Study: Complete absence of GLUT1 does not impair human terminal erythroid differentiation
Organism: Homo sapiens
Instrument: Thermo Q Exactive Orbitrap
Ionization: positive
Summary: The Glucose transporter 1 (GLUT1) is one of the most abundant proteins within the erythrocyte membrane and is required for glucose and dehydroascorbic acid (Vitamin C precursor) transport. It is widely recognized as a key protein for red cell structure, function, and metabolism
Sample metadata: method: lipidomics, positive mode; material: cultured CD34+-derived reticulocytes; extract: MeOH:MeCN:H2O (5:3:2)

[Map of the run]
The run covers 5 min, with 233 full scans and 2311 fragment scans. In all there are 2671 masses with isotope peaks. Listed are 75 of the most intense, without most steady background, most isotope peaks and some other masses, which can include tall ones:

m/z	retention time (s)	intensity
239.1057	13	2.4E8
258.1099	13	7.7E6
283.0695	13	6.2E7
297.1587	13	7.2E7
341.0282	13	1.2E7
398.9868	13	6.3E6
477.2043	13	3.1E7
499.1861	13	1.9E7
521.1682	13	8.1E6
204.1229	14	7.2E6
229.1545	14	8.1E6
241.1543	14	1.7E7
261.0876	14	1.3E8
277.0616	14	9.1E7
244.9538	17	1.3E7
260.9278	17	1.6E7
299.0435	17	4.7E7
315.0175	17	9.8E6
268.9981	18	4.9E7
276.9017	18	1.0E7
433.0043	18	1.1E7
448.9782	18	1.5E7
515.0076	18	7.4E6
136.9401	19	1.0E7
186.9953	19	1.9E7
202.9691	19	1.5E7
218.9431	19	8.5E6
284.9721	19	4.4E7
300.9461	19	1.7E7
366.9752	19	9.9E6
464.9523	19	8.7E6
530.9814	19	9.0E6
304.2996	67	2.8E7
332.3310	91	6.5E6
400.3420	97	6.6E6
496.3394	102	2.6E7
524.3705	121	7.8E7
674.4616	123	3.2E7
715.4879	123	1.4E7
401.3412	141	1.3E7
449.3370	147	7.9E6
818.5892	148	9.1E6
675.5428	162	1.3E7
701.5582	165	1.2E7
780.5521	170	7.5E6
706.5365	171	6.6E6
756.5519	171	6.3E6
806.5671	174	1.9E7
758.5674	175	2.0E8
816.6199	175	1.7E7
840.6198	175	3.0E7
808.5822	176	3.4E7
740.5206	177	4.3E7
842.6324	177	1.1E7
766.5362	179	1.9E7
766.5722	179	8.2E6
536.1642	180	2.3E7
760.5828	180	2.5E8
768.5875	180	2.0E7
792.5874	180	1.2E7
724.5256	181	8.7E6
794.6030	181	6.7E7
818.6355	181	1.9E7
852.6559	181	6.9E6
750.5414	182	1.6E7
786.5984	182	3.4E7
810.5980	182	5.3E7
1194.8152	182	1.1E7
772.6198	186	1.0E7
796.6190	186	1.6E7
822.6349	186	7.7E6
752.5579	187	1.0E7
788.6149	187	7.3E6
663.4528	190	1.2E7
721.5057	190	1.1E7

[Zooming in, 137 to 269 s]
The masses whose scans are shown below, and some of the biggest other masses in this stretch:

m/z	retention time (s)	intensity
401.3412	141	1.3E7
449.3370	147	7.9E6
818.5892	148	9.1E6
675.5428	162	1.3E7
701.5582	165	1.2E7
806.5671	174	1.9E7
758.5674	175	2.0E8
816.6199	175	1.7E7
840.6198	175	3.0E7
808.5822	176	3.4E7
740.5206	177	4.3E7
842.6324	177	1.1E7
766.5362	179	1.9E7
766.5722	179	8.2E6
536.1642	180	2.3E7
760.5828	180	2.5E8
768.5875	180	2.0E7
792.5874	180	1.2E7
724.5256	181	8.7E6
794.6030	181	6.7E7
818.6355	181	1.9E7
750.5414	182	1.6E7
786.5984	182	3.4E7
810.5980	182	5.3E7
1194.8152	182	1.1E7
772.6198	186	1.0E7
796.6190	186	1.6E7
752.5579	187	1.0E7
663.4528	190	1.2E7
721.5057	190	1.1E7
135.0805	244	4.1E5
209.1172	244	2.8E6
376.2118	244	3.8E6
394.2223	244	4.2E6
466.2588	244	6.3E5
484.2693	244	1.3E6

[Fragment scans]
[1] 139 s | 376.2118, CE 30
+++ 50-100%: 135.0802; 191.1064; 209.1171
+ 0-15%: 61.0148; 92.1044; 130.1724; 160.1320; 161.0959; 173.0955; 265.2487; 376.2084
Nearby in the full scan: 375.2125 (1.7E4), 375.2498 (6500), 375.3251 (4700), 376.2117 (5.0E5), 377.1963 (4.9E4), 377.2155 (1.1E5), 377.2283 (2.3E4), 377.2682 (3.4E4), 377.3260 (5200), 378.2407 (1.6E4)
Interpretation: The ion is C21H30NO5+.
Peak assignments: 209.1171 C12H17O3+ (loss of C9H13NO2); 191.1064 C12H15O2+ (loss of C9H15NO3); 161.0959 C11H13O+; 135.0802 C9H11O+

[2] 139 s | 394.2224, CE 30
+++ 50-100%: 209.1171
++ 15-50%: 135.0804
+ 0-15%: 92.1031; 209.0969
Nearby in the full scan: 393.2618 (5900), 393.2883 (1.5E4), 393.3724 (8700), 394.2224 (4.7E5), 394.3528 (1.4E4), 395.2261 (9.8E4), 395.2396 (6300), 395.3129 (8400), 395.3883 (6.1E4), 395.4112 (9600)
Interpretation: Best structure, with high confidence: Bisphenol A bis(2,3-dihydroxypropyl) ether, CC(C)(c1ccc(OCC(O)CO)cc1)c1ccc(OCC(O)CO)cc1 (C21H28O6, [M+NH4]+).
Peak assignments: 209.1171 C12H17O3+ (piece *C(C)(C)c1ccc(OCC(O)CO)cc1); 209.0969 C15H13O+; 135.0804 C9H11O+
Possible structures for C21H28O6 [M+NH4]+ (probability): Bisphenol A bis(2,3-dihydroxypropyl) ether, CC(C)(c1ccc(OCC(O)CO)cc1)c1ccc(OCC(O)CO)cc1 (0.93); not listed (0.07)

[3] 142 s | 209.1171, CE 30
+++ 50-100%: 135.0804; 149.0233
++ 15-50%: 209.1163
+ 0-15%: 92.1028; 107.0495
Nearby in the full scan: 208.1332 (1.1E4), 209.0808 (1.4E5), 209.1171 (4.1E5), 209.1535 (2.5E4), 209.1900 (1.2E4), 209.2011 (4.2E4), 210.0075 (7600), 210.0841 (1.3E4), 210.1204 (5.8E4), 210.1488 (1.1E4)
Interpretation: Appears at about the same time as scan 2, which has this ion among its fragments, so it may be a piece broken off in the ion source. Going by this scan only: The ion is C12H17O3+. Possibly formed in the source.
Peak assignments: 209.1163 precursor; 135.0804 C9H11O+ (loss of C3H6O2); 107.0495 C7H7O+ (loss of C5H10O2)

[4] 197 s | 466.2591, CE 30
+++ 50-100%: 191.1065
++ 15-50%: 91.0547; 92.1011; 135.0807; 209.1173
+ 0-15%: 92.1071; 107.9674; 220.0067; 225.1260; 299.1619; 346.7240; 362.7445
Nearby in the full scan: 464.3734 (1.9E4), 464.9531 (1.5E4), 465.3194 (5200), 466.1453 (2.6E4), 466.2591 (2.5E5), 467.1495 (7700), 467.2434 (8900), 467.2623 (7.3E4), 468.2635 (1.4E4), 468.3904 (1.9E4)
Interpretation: C28H36NO5+; most likely C28H32O5 as [M+NH4]+. No structure assigned.
Peak assignments: 209.1173 C12H17O3+; 191.1065 C12H15O2+; 135.0807 C9H11O+; 91.0547 C7H7+
Possible structures for C28H32O5 [M+NH4]+ (probability): CC(C)(c1ccc(OCC(O)COCc2ccccc2)cc1)c1ccc(OCC2CO2)cc1 (in silico) (0.19); not listed (0.81)

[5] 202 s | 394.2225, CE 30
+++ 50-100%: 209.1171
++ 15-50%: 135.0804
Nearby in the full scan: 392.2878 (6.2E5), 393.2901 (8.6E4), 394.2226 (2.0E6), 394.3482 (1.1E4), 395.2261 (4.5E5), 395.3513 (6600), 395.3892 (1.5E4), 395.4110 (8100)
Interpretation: Best structure, with high confidence: Bisphenol A bis(2,3-dihydroxypropyl) ether, CC(C)(c1ccc(OCC(O)CO)cc1)c1ccc(OCC(O)CO)cc1 (C21H28O6, [M+NH4]+). Class: Benzene and substituted derivatives.
Peak assignments: 209.1171 C12H17O3+ (piece *C(C)(C)c1ccc(OCC(O)CO)cc1); 135.0804 C9H11O+
Possible structures for C21H28O6 [M+NH4]+ (probability): Bisphenol A bis(2,3-dihydroxypropyl) ether, CC(C)(c1ccc(OCC(O)CO)cc1)c1ccc(OCC(O)CO)cc1 (0.93); not listed (0.07)

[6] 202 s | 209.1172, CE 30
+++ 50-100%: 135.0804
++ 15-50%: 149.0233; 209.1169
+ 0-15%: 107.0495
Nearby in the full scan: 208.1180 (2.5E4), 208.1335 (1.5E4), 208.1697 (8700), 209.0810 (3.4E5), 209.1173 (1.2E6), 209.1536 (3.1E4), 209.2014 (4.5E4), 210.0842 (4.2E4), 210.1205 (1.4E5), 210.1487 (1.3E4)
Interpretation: This mass peaks at the same time as that of scan 2, whose fragments include this mass, so it may be a piece broken off in the ion source. Going by this scan only: The ion is C12H17O3+. Possibly formed in the source.
Peak assignments: 209.1169 precursor; 135.0804 C9H11O+ (loss of C3H6O2); 107.0495 C7H7O+ (loss of C5H10O2)

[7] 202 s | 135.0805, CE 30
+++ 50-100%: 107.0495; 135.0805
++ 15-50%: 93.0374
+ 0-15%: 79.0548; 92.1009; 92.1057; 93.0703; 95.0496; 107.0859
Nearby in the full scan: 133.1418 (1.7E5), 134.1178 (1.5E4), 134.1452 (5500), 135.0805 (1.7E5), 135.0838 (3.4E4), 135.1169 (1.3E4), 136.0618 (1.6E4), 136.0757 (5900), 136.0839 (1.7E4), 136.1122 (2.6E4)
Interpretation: This mass peaks at the same time as that of scan 2, which has this ion among its fragments, so it may be a piece broken off in the ion source. Going by this scan only: The ion is C9H11O+.
Peak assignments: 135.0805 precursor; 107.0859 C8H11+ (loss of CO); 107.0495 C7H7O+ (loss of C2H4); 95.0496 C6H7O+ (loss of C3H4); 93.0703 C7H9+ (loss of C2H2O)

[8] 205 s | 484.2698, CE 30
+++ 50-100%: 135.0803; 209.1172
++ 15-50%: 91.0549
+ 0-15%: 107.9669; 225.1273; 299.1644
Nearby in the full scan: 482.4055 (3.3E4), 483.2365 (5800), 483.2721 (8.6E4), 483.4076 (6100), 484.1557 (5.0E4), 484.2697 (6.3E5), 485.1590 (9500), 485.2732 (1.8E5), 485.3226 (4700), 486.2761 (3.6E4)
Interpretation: C28H38NO6+; most likely C28H34O6 as [M+NH4]+. No structure assigned.
Peak assignments: 299.1644 C19H23O3+ (loss of C9H15NO3); 225.1273 C16H17O+; 209.1172 C12H17O3+; 135.0803 C9H11O+; 91.0549 C7H7+
Possible structures for C28H34O6 [M+NH4]+ (probability): CC(C)(c1ccc(OCC(O)CO)cc1)c1ccc(OCC(O)COCc2ccccc2)cc1 (in silico) (0.22); not listed (0.78)

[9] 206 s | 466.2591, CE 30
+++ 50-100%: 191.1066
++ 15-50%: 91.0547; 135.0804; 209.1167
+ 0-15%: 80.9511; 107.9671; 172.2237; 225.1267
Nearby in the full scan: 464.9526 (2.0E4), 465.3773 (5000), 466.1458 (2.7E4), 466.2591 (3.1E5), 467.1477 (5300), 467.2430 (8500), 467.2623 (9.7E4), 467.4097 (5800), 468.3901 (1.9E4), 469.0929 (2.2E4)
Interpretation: C28H36NO5+; most likely C28H32O5 as [M+NH4]+. No structure assigned. Class: Benzene and substituted derivatives.
Peak assignments: 191.1066 C12H15O2+; 135.0804 C9H11O+; 91.0547 C7H7+
Possible structures for C28H32O5 [M+NH4]+ (probability): CC(C)(c1ccc(OCC(O)COCc2ccccc2)cc1)c1ccc(OCC2CO2)cc1 (in silico) (0.19); not listed (0.81)

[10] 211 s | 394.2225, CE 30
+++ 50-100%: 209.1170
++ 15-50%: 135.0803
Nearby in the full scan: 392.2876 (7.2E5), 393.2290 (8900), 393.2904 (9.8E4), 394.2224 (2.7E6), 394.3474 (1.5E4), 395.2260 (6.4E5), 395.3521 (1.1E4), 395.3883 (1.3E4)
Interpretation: Best structure, with high confidence: Bisphenol A bis(2,3-dihydroxypropyl) ether, CC(C)(c1ccc(OCC(O)CO)cc1)c1ccc(OCC(O)CO)cc1 (C21H28O6, [M+NH4]+).
Peak assignments: 209.1170 C12H17O3+ (piece *C(C)(C)c1ccc(OCC(O)CO)cc1); 135.0803 C9H11O+
Possible structures for C21H28O6 [M+NH4]+ (probability): Bisphenol A bis(2,3-dihydroxypropyl) ether, CC(C)(c1ccc(OCC(O)CO)cc1)c1ccc(OCC(O)CO)cc1 (0.93); not listed (0.07)

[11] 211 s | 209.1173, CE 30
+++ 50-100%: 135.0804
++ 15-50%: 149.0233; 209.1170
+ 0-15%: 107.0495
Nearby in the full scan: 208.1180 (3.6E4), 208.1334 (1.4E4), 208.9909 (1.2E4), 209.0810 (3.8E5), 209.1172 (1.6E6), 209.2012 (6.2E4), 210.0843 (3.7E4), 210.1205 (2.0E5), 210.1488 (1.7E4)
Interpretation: This mass peaks at the same time as that of scan 2, whose fragments include this mass, so it may be a piece formed before the scan. From this scan alone: The ion is C12H17O3+. Possibly formed in the source.
Peak assignments: 209.1170 precursor; 135.0804 C9H11O+ (loss of C3H6O2); 107.0495 C7H7O+ (loss of C5H10O2)

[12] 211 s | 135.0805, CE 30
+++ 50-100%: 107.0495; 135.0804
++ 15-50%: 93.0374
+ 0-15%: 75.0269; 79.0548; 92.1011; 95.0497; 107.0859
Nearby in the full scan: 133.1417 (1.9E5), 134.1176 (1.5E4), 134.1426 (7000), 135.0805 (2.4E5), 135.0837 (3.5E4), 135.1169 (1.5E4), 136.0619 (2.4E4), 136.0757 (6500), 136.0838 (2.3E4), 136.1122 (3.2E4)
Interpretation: This mass peaks at the same time as that of scan 2, whose fragments include this mass, so it may be a piece broken off in the ion source. Going by this scan only: The ion is C9H11O+.
Peak assignments: 135.0804 precursor; 107.0859 C8H11+ (loss of CO); 107.0495 C7H7O+ (loss of C2H4); 95.0497 C6H7O+ (loss of C3H4)

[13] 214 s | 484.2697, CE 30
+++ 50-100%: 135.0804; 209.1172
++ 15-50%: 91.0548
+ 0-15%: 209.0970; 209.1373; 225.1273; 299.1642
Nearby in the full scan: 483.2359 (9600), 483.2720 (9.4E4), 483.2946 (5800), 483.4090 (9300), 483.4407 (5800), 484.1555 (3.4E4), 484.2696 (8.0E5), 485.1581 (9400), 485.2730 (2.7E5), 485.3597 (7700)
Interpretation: C28H38NO6+; most likely C28H34O6 as [M+NH4]+. No structure assigned.
Peak assignments: 225.1273 C16H17O+; 209.1172 C12H17O3+; 135.0804 C9H11O+; 91.0548 C7H7+
Possible structures for C28H34O6 [M+NH4]+ (probability): CC(C)(c1ccc(OCC(O)CO)cc1)c1ccc(OCC(O)COCc2ccccc2)cc1 (in silico) (0.22); not listed (0.78)

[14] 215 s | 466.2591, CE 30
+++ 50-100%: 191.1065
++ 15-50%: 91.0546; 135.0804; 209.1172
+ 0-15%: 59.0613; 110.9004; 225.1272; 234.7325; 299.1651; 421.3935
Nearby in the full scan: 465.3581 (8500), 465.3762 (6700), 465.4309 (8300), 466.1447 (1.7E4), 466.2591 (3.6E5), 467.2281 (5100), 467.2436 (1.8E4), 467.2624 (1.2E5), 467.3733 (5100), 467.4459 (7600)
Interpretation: C28H36NO5+; most likely C28H32O5 as [M+NH4]+. No structure assigned.
Peak assignments: 299.1651 C19H23O3+ (loss of C9H13NO2); 225.1272 C16H17O+; 209.1172 C12H17O3+; 191.1065 C12H15O2+; 135.0804 C9H11O+; 91.0546 C7H7+
Possible structures for C28H32O5 [M+NH4]+ (probability): CC(C)(c1ccc(OCC(O)COCc2ccccc2)cc1)c1ccc(OCC2CO2)cc1 (in silico) (0.19); not listed (0.81)

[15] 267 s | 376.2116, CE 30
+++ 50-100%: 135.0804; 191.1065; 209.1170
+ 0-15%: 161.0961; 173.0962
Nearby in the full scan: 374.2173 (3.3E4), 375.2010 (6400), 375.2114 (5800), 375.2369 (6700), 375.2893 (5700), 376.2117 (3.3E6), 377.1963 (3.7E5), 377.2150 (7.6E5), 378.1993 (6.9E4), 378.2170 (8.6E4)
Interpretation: [M+NH4]+ of C21H26O5, probably Bisphenol A (2,3-dihydroxypropyl) glycidyl ether, CC(C)(c1ccc(OCC(O)CO)cc1)c1ccc(OCC2CO2)cc1.
Peak assignments: 209.1170 C12H17O3+ (piece *C(C)(C)c1ccc(OCC(O)CO)cc1); 191.1065 C12H15O2+ (piece *C(C)(C)c1ccc(OCC2CO2)cc1); 173.0962 C12H13O+; 161.0961 C11H13O+; 135.0804 C9H11O+
Possible structures for C21H26O5 [M+NH4]+ (probability): Bisphenol A (2,3-dihydroxypropyl) glycidyl ether, CC(C)(c1ccc(OCC(O)CO)cc1)c1ccc(OCC2CO2)cc1 (0.88); not listed (0.12)

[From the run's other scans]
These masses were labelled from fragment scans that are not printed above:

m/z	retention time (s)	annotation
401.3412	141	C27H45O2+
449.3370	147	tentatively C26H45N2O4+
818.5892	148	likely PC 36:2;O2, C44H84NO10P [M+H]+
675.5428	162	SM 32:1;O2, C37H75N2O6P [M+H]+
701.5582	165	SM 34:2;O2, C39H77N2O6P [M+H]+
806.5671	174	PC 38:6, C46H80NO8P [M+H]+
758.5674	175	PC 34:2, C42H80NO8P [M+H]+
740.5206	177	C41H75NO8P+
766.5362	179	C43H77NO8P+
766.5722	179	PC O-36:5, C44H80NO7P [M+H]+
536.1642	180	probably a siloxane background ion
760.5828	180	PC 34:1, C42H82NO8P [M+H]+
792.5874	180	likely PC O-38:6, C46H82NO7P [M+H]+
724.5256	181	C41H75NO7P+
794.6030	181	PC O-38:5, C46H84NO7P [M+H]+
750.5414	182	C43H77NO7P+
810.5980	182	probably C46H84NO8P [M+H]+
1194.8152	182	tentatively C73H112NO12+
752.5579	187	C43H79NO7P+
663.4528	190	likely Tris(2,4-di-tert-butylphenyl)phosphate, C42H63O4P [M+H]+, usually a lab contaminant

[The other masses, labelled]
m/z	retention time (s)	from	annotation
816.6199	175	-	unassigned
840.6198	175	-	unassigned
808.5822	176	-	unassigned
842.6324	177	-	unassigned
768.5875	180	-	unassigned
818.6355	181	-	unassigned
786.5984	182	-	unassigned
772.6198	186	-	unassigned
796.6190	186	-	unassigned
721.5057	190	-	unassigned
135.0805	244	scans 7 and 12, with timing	C9H11O+, probably an in-source fragment of the molecule that gives 394.2223 (Bisphenol A bis(2,3-dihydroxypropyl) ether), usually a lab contaminant
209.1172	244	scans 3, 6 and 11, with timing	C12H17O3+, probably an in-source fragment of the molecule that gives 394.2223 (Bisphenol A bis(2,3-dihydroxypropyl) ether), usually a lab contaminant
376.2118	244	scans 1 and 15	likely Bisphenol A (2,3-dihydroxypropyl) glycidyl ether, C21H26O5 [M+NH4]+, usually a lab contaminant
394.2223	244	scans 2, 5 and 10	Bisphenol A bis(2,3-dihydroxypropyl) ether, C21H28O6 [M+NH4]+, usually a lab contaminant
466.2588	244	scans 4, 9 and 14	probably C28H32O5 [M+NH4]+
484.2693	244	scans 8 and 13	probably C28H34O6 [M+NH4]+

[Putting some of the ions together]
- At 244 s, 3 masses probably come from one molecule, Bisphenol A bis(2,3-dihydroxypropyl) ether (C21H28O6), usually a lab contaminant: 394.2223 [M+NH4]+, 135.0805 fragment and 209.1172 fragment.